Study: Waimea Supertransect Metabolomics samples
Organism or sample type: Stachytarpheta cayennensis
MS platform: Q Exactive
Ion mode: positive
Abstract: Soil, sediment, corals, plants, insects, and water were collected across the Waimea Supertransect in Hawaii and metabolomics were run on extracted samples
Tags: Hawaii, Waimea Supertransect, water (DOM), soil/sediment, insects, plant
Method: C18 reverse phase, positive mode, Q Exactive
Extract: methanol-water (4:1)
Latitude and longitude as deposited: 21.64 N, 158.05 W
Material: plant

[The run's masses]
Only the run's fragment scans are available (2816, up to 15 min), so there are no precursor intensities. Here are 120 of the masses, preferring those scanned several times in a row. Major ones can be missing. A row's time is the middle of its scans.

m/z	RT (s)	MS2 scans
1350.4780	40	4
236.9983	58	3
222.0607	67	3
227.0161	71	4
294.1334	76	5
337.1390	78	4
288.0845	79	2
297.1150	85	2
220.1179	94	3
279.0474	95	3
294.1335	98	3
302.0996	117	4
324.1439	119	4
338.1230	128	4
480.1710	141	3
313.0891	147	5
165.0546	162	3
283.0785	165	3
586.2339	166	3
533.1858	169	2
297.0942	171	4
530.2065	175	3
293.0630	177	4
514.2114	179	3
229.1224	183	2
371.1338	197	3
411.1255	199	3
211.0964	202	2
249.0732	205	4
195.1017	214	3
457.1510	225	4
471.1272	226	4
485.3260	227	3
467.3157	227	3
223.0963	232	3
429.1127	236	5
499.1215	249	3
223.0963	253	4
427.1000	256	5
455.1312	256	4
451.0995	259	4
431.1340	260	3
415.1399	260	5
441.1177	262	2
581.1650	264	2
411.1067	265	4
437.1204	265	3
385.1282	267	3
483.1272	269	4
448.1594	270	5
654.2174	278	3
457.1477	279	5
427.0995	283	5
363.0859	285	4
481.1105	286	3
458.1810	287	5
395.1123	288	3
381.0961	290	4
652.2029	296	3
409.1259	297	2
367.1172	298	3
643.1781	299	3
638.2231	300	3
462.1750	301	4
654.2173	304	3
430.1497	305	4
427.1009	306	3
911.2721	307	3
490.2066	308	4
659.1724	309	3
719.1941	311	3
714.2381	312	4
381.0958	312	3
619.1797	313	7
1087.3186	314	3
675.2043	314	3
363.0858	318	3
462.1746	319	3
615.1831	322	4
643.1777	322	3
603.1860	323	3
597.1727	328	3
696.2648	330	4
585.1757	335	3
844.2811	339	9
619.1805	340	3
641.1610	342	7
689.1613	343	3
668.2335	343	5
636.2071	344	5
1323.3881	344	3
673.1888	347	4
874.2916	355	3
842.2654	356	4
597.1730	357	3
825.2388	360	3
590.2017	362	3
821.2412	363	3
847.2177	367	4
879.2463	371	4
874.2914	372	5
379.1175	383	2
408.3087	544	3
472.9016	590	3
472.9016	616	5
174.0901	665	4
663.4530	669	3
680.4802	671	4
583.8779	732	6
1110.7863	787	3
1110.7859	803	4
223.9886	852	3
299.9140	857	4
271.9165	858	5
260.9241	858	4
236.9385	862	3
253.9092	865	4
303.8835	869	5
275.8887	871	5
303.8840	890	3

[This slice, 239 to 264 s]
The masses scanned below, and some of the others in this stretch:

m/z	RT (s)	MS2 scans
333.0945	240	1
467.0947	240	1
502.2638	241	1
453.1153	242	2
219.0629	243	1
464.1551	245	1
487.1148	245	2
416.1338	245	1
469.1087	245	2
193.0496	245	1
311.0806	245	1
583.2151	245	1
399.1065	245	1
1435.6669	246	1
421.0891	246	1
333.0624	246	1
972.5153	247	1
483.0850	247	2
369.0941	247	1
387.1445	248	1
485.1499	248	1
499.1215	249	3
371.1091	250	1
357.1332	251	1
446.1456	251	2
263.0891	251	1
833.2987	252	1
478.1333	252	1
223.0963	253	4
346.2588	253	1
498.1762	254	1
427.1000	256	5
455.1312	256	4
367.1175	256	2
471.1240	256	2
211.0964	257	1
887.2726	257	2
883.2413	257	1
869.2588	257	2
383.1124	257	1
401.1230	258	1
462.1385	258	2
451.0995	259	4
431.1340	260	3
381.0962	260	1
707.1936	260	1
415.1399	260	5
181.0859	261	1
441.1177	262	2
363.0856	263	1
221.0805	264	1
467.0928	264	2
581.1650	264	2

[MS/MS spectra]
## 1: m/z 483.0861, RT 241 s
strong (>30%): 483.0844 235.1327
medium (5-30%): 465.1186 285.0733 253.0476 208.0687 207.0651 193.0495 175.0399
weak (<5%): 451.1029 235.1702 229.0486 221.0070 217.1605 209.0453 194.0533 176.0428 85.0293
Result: Not annotated.

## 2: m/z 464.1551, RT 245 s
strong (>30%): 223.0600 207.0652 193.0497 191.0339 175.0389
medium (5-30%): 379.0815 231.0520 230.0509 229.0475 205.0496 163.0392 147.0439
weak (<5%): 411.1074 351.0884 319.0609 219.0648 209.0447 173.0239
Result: C22H26NO10+; most likely C22H22O10 as [M+NH4]+. No structure assigned.
Fragment ions:
411.1074 = C22H19O8+ (loss of 2 H2O + NH3)
379.0815 = C21H15O7+
319.0609 = C19H11O5+
230.0509 = C5H12NO9+
223.0600 = C11H11O5+
209.0447 = C10H9O5+
207.0652 = C11H11O4+
205.0496 = C11H9O4+
193.0497 = C10H9O4+
191.0339 = C10H7O4+
175.0389 = C10H7O3+
163.0392 = C9H7O3+
147.0439 = C9H7O2+

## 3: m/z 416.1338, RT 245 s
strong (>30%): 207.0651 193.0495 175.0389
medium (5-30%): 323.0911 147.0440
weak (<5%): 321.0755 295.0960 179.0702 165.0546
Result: C21H22NO8+; most likely C21H18O8 as [M+NH4]+. No structure assigned.
Fragment ions:
207.0651 = C11H11O4+
193.0495 = C10H9O4+
175.0389 = C10H7O3+
147.0440 = C9H7O2+

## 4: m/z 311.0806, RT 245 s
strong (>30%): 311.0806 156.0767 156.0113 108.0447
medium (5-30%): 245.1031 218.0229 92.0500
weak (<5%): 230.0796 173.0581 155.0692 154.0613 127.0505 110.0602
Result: Level 2: Sulfadimethoxine | C12H14N4O4S | [M+H]+ | c1(OC)nc(NS(=O)(=O)c2ccc(N)cc2)cc(OC)n1.
Fragment ions:
311.0806 = C12H15N4O4S+ (precursor)
245.1031 = C12H13N4O2+ (loss of H2O2S)
218.0229 = C6H8N3O4S+ (piece *S(=O)(=O)Nc1cc(OC)nc(OC)n1)
156.0767 = C6H10N3O2+ (piece *Nc1cc(OC)nc(OC)n1)
156.0113 = C6H6NO2S+ (piece *S(=O)(=O)c1ccc(N)cc1)
154.0613 = C6H8N3O2+ (piece *Nc1cc(OC)nc(OC)n1)
127.0505 = C5H7N2O2+ (loss of C7H8N2O2S)
110.0602 = C6H8NO+
108.0447 = C6H6NO+
92.0500 = C6H6N+ (piece *c1ccc(N)cc1)

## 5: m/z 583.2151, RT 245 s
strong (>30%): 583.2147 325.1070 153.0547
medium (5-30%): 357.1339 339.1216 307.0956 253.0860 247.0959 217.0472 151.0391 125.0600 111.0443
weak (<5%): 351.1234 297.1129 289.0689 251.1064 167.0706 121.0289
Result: Small ions: 153.0547 C8H9O3+, 125.0600 C7H9O2+, 111.0443 C6H7O2+.

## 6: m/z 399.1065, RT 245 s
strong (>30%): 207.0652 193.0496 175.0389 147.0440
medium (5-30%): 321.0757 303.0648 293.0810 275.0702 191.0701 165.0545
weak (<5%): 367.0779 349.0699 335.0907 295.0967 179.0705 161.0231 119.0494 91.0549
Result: Appears at about the same time as scan 3, and the two masses fit one molecule, C21H18O8, as [M+NH4]+ there and [M+H]+ here. That would make the ion C21H19O8+.
Fragment ions:
321.0757 = C19H13O5+ (loss of C2H6O3)
293.0810 = C18H13O4+ (loss of C3H6O4)
275.0702 = C18H11O3+ (loss of C3H8O5)
207.0652 = C11H11O4+ (loss of C10H8O4)
193.0496 = C10H9O4+
191.0701 = C11H11O3+
179.0705 = C10H11O3+
175.0389 = C10H7O3+
165.0545 = C9H9O3+
147.0440 = C9H7O2+
91.0549 = C7H7+

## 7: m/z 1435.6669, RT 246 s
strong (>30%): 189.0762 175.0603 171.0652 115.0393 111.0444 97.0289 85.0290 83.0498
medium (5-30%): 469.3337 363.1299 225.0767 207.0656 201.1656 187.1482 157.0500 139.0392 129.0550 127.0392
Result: Small ions: 157.0500 C7H9O4+, 139.0392 C7H7O3+, 129.0550 C6H9O3+, 127.0392 C6H7O3+, 115.0393 C5H7O3+, 111.0444 C6H7O2+, 97.0289 C5H5O2+, 85.0290 C4H5O2+, 83.0498 C5H7O+.

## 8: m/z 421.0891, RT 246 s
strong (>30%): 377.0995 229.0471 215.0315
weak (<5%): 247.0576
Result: Elutes with scan 3, and the two masses fit one molecule, C21H18O8, as [M+NH4]+ there and [M+Na]+ here. So this ion is probably C21H18NaO8+.
Fragment ions:
377.0995 = C20H18NaO6+ (loss of CO2)
229.0471 = C11H10NaO4+ (loss of C10H8O4)
215.0315 = C10H8NaO4+

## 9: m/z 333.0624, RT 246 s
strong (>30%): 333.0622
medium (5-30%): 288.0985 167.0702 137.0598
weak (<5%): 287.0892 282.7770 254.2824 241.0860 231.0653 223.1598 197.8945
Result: Comes out with scan 4, and together they fit one molecule, C12H14N4O4S, as [M+H]+ there and [M+Na]+ here. Tentatively Sulfadimethoxine, COc1cc(NS(=O)(=O)c2ccc(N)cc2)nc(OC)n1 (C12H14N4O4S, [M+Na]+). Likely class: Benzene and substituted derivatives. Another ion of the same compound would help confirm this.
Fragment ions:
333.0622 = C12H14N4NaO4S+ (precursor)
287.0892 = C12H14N3NaO4+•
167.0702 = C9H11O3+ (loss of C3H3N4NaOS)
137.0598 = C8H9O2+ (loss of C4H5N4NaO2S)

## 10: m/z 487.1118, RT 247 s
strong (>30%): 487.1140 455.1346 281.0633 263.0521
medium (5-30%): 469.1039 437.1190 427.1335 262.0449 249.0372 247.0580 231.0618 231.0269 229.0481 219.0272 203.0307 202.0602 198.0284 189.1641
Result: No confident match or formula.

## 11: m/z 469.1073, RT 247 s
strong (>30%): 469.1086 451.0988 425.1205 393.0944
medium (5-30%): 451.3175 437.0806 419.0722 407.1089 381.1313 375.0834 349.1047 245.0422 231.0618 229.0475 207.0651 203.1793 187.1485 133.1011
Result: Appears at about the same time as scan 2, and together they fit one molecule, C22H22O10, as [M+NH4]+ there and [M+Na]+ here. Going by this scan only: Neutral losses: H2O to 451.0988. Small ions: 133.1011 C10H13+. Candidate ion formulas, none certain: C26H22NaO5S+, score 0.13.

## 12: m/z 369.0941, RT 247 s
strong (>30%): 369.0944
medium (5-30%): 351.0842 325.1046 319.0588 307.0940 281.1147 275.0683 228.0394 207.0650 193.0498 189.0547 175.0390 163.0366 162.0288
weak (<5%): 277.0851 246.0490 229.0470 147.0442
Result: C18H18NaO7+; most likely C18H18O7 as [M+Na]+. No structure assigned.
Fragment ions:
369.0944 = C18H18NaO7+ (precursor)
351.0842 = C18H16NaO6+ (loss of H2O)
325.1046 = C17H18NaO5+ (loss of CO2)
307.0940 = C17H16NaO4+ (loss of CH2O3)
281.1147 = C16H18NaO3+ (loss of C2O4)
277.0851 = C16H14NaO3+ (loss of C2H4O4)
275.0683 = C16H12NaO3+ (loss of C2H6O4)
229.0470 = C11H10NaO4+ (loss of C7H8O3)
228.0394 = C11H9NaO4+•
207.0650 = C11H11O4+ (loss of C7H7NaO3)
193.0498 = C10H9O4+ (loss of C8H9NaO3)
189.0547 = C11H9O3+ (loss of C7H9NaO4)
175.0390 = C10H7O3+ (loss of C8H11NaO4)
163.0366 = C7H8NaO3+
162.0288 = C7H7NaO3+•
147.0442 = C9H7O2+

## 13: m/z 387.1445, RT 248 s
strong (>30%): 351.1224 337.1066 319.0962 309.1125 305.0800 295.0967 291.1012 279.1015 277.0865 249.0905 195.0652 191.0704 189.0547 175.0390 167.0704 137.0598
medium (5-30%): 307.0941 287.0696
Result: The ion is C21H23O7+.
Fragment ions:
309.1125 = C19H17O4+ (loss of C2H6O3)
295.0967 = C18H15O4+ (loss of C3H8O3)
279.1015 = C18H15O3+ (loss of C3H8O4)
277.0865 = C18H13O3+
195.0652 = C10H11O4+ (loss of C11H12O3)
191.0704 = C11H11O3+ (loss of C10H12O4)
189.0547 = C11H9O3+ (loss of C10H14O4)
175.0390 = C10H7O3+
167.0704 = C9H11O3+
137.0598 = C8H9O2+

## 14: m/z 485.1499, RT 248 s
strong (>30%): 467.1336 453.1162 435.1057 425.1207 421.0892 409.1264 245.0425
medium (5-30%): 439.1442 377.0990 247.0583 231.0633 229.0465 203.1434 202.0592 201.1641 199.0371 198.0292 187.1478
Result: No confident match or formula.

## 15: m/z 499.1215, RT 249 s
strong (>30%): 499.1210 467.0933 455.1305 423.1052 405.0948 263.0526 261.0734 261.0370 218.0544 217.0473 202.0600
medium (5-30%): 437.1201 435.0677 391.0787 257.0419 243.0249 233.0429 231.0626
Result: Best ion formula, uncertain: C23H24NaO11+. This scan alone may not settle the call.
Fragment ions:
499.1210 = C23H24NaO11+ (precursor)
423.1052 = C21H20NaO8+ (loss of C2H4O3)
405.0948 = C21H18NaO7+ (loss of C2H6O4)
391.0787 = C20H16NaO7+ (loss of C3H8O4)
263.0526 = C11H12NaO6+
261.0734 = C12H14NaO5+
261.0370 = C11H10NaO6+
257.0419 = C12H10NaO5+
233.0429 = C10H10NaO5+
231.0626 = C11H12NaO4+
217.0473 = C10H10NaO4+
202.0600 = C10H11NaO3+•

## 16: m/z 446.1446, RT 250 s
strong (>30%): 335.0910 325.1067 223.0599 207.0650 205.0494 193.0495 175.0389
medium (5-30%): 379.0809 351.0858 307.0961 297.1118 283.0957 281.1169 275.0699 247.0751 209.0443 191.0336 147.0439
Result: C22H24NO9+; most likely C22H20O9 as [M+NH4]+. No structure assigned.
Fragment ions:
247.0751 = C17H11O2+ (loss of C5H13NO7)
223.0599 = C11H11O5+
209.0443 = C10H9O5+
207.0650 = C11H11O4+
205.0494 = C11H9O4+
193.0495 = C10H9O4+
191.0336 = C10H7O4+
175.0389 = C10H7O3+
147.0439 = C9H7O2+

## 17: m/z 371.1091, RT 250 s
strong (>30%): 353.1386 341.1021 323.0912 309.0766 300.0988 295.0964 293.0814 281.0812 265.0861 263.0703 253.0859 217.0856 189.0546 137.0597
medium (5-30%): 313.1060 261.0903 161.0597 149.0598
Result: No confident match or formula.

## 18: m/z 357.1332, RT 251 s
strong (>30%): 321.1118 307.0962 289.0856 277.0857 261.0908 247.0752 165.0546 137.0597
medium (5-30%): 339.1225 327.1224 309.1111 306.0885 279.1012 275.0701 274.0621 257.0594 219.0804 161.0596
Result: The ion is C20H21O6+.
Fragment ions:
339.1225 = C20H19O5+ (loss of H2O)
306.0885 = C19H14O4+•
277.0857 = C18H13O3+
275.0701 = C18H11O3+
261.0908 = C18H13O2+
247.0752 = C17H11O2+
219.0804 = C16H11O+ (loss of C4H10O5)
165.0546 = C9H9O3+ (loss of C11H12O3)
161.0596 = C10H9O2+ (loss of C10H12O4)
137.0597 = C8H9O2+

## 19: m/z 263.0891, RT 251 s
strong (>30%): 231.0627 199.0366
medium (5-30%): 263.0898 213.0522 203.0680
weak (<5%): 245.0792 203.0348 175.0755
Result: Best ion formula, uncertain: C12H16NaO5+. Another ion of the same compound would help confirm this.
Fragment ions:
263.0898 = C12H16NaO5+ (precursor)
245.0792 = C12H14NaO4+ (loss of H2O)
231.0627 = C11H12NaO4+ (loss of CH4O)
203.0680 = C10H12NaO3+ (loss of C2H4O2)

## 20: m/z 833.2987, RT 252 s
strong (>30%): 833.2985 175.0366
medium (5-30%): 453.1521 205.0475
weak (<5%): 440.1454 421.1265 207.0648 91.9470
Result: C42H50NaO16+; most likely C42H50O16 as [M+Na]+. No structure assigned.
Fragment ions:
833.2985 = C42H50NaO16+ (precursor)
453.1521 = C23H26NaO8+
205.0475 = C9H10NaO4+
175.0366 = C8H8NaO3+
Candidates for C42H50O16 [M+Na]+, with the chance of each:
COc1cc(C(O)C(CO)Oc2c(OC)cc(C3OCC4C(c5cc(OC)c(OC(CO)C(O)c6ccc(O)c(OC)c6)c(OC)c5)OCC34)cc2OC)ccc1O 0.22
COc1cc(C(O)C(CO)Oc2ccc(C(O)C(CO)Oc3c(OC)cc(C4OCC5C(c6cc(OC)c(O)c(OC)c6)OCC45)cc3OC)cc2OC)ccc1O 0.06
COc1cc(C(O)C(CO)Oc2c(OC)cc(C(O)C(CO)Oc3c(OC)cc(C4Oc5c(OC)cc(C=CCO)cc5C4CO)cc3OC)cc2OC)ccc1O 0.05
COc1cc(C(O)C(CO)Oc2c(OC)cc(C3OCC4C(c5cc(OC)c(OC(CO)C(O)c6cccc(O)c6OC)c(OC)c5)OCC34)cc2OC)ccc1O 0.04
other 0.63

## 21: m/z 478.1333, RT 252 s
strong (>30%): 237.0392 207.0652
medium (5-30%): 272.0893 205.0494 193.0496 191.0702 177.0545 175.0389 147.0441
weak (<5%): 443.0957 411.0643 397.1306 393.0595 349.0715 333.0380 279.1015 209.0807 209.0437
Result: C22H24NO11+; most likely C22H20O11 as [M+NH4]+. No structure assigned.
Fragment ions:
237.0392 = C11H9O6+
207.0652 = C11H11O4+
205.0494 = C11H9O4+
193.0496 = C10H9O4+
191.0702 = C11H11O3+
177.0545 = C10H9O3+
175.0389 = C10H7O3+
147.0441 = C9H7O2+

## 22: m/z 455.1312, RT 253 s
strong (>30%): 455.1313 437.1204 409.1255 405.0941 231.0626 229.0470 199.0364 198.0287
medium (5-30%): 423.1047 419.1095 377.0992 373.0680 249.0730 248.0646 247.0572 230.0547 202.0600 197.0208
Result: Best ion formula, uncertain: C22H24NaO9+.
Fragment ions:
455.1313 = C22H24NaO9+ (precursor)
437.1204 = C22H22NaO8+ (loss of H2O)
423.1047 = C21H20NaO8+ (loss of CH4O)
249.0730 = C11H14NaO5+
231.0626 = C11H12NaO4+
230.0547 = C11H11NaO4+•
229.0470 = C11H10NaO4+
202.0600 = C10H11NaO3+•
199.0364 = C10H8NaO3+
198.0287 = C10H7NaO3+•
197.0208 = C10H6NaO3+

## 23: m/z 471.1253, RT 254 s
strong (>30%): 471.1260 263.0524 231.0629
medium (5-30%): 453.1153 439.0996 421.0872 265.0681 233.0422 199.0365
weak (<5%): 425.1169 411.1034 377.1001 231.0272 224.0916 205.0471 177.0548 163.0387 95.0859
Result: Best ion formula, uncertain: C22H24NaO10+. Another ion of the same compound would help confirm this.
Fragment ions:
471.1260 = C22H24NaO10+ (precursor)
453.1153 = C22H22NaO9+ (loss of H2O)
265.0681 = C11H14NaO6+
263.0524 = C11H12NaO6+
233.0422 = C10H10NaO5+
231.0629 = C11H12NaO4+
199.0365 = C10H8NaO3+
95.0859 = C7H11+

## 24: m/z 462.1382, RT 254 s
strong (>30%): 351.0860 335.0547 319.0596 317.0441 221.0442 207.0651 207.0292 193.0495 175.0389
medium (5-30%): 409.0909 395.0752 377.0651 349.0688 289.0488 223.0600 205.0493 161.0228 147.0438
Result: Unassigned.

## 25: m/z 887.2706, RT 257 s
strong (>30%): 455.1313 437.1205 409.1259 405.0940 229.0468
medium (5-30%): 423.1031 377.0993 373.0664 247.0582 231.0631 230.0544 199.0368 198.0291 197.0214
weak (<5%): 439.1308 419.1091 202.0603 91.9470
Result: Best ion formula, uncertain: C44H48NaO18+.
Fragment ions:
455.1313 = C22H24NaO9+
437.1205 = C22H22NaO8+
409.1259 = C21H22NaO7+
377.0993 = C20H18NaO6+
247.0582 = C11H12NaO5+
231.0631 = C11H12NaO4+
229.0468 = C11H10NaO4+
199.0368 = C10H8NaO3+
198.0291 = C10H7NaO3+•
197.0214 = C10H6NaO3+

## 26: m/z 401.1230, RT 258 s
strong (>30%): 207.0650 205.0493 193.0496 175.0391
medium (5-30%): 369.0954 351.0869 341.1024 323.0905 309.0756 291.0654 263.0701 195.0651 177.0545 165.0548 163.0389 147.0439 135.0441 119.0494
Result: C21H21O8+; most likely C21H20O8 as [M+H]+. No structure assigned.
Fragment ions:
351.0869 = C20H15O6+
341.1024 = C19H17O6+ (loss of C2H4O2)
309.0756 = C18H13O5+ (loss of C3H8O3)
291.0654 = C18H11O4+
263.0701 = C17H11O3+ (loss of C4H10O5)
207.0650 = C11H11O4+ (loss of C10H10O4)
205.0493 = C11H9O4+ (loss of C10H12O4)
195.0651 = C10H11O4+
193.0496 = C10H9O4+
177.0545 = C10H9O3+
175.0391 = C10H7O3+
165.0548 = C9H9O3+
163.0389 = C9H7O3+
147.0439 = C9H7O2+
135.0441 = C8H7O2+
119.0494 = C8H7O+

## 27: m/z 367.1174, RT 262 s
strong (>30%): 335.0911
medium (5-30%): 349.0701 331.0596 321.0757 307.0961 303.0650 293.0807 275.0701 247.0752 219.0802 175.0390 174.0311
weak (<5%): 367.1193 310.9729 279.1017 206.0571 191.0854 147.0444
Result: C21H19O6+; most likely C21H18O6 as [M+H]+. No structure assigned.

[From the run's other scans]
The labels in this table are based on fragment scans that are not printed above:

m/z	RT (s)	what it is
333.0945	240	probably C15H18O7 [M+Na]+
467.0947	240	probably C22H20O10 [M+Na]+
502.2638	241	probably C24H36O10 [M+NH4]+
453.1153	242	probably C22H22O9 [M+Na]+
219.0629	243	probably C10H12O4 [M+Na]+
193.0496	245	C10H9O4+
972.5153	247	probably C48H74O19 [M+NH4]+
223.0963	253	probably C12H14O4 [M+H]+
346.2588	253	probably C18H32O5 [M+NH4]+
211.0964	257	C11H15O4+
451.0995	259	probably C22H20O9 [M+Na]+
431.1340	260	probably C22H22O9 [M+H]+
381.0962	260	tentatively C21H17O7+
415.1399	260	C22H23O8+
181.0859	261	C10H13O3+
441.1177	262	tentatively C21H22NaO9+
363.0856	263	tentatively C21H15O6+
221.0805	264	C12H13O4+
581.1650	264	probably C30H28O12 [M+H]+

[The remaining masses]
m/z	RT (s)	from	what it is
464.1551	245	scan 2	probably C22H22O10 [M+NH4]+
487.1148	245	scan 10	unlabelled
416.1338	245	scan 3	probably C21H18O8 [M+NH4]+
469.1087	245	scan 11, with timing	probably [M+Na]+ of the molecule that gives 464.1551 (C22H22O10)
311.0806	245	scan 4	putatively Sulfadimethoxine, C12H14N4O4S [M+H]+, often an added standard
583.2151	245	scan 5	unlabelled
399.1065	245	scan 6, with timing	probably [M+H]+ of the molecule that gives 416.1338 (C21H18O8)
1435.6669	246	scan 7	unlabelled
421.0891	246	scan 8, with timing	probably [M+Na]+ of the molecule that gives 416.1338 (C21H18O8)
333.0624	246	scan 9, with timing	probably [M+Na]+ of the molecule that gives 311.0806 (putatively Sulfadimethoxine), often an added standard
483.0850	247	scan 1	unlabelled
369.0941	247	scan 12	probably C18H18O7 [M+Na]+
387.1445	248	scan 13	C21H23O7+
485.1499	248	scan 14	unlabelled
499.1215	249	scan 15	tentatively C23H24NaO11+
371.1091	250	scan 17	unlabelled
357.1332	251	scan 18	C20H21O6+
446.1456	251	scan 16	probably C22H20O9 [M+NH4]+
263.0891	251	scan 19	tentatively C12H16NaO5+
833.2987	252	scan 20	probably C42H50O16 [M+Na]+
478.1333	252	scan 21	probably C22H20O11 [M+NH4]+
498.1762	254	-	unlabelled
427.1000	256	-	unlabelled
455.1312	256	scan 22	tentatively C22H24NaO9+
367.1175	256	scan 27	probably C21H18O6 [M+H]+
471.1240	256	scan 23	tentatively C22H24NaO10+
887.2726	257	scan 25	tentatively C44H48NaO18+
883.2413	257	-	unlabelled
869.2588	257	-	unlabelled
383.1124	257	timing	probably [M+H-H2O]+ of the molecule that gives 401.1230 (C21H20O8)
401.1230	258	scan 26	probably C21H20O8 [M+H]+
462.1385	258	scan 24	unlabelled
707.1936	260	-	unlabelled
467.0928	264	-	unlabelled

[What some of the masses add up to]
- At 245 s, 2 masses probably come from one molecule, C22H22O10: 464.1551 [M+NH4]+ and 469.1087 [M+Na]+.
- At 245 s, 3 masses probably come from one molecule, C21H18O8: 416.1338 [M+NH4]+, 399.1065 [M+H]+ and 421.0891 [M+Na]+.
- At 245 s, 2 masses probably come from one molecule, putatively Sulfadimethoxine (C12H14N4O4S), often an added standard: 311.0806 [M+H]+ and 333.0624 [M+Na]+.
- At 258 s, 2 masses probably come from one molecule, C21H20O8: 401.1230 [M+H]+ and 383.1124 [M+H-H2O]+.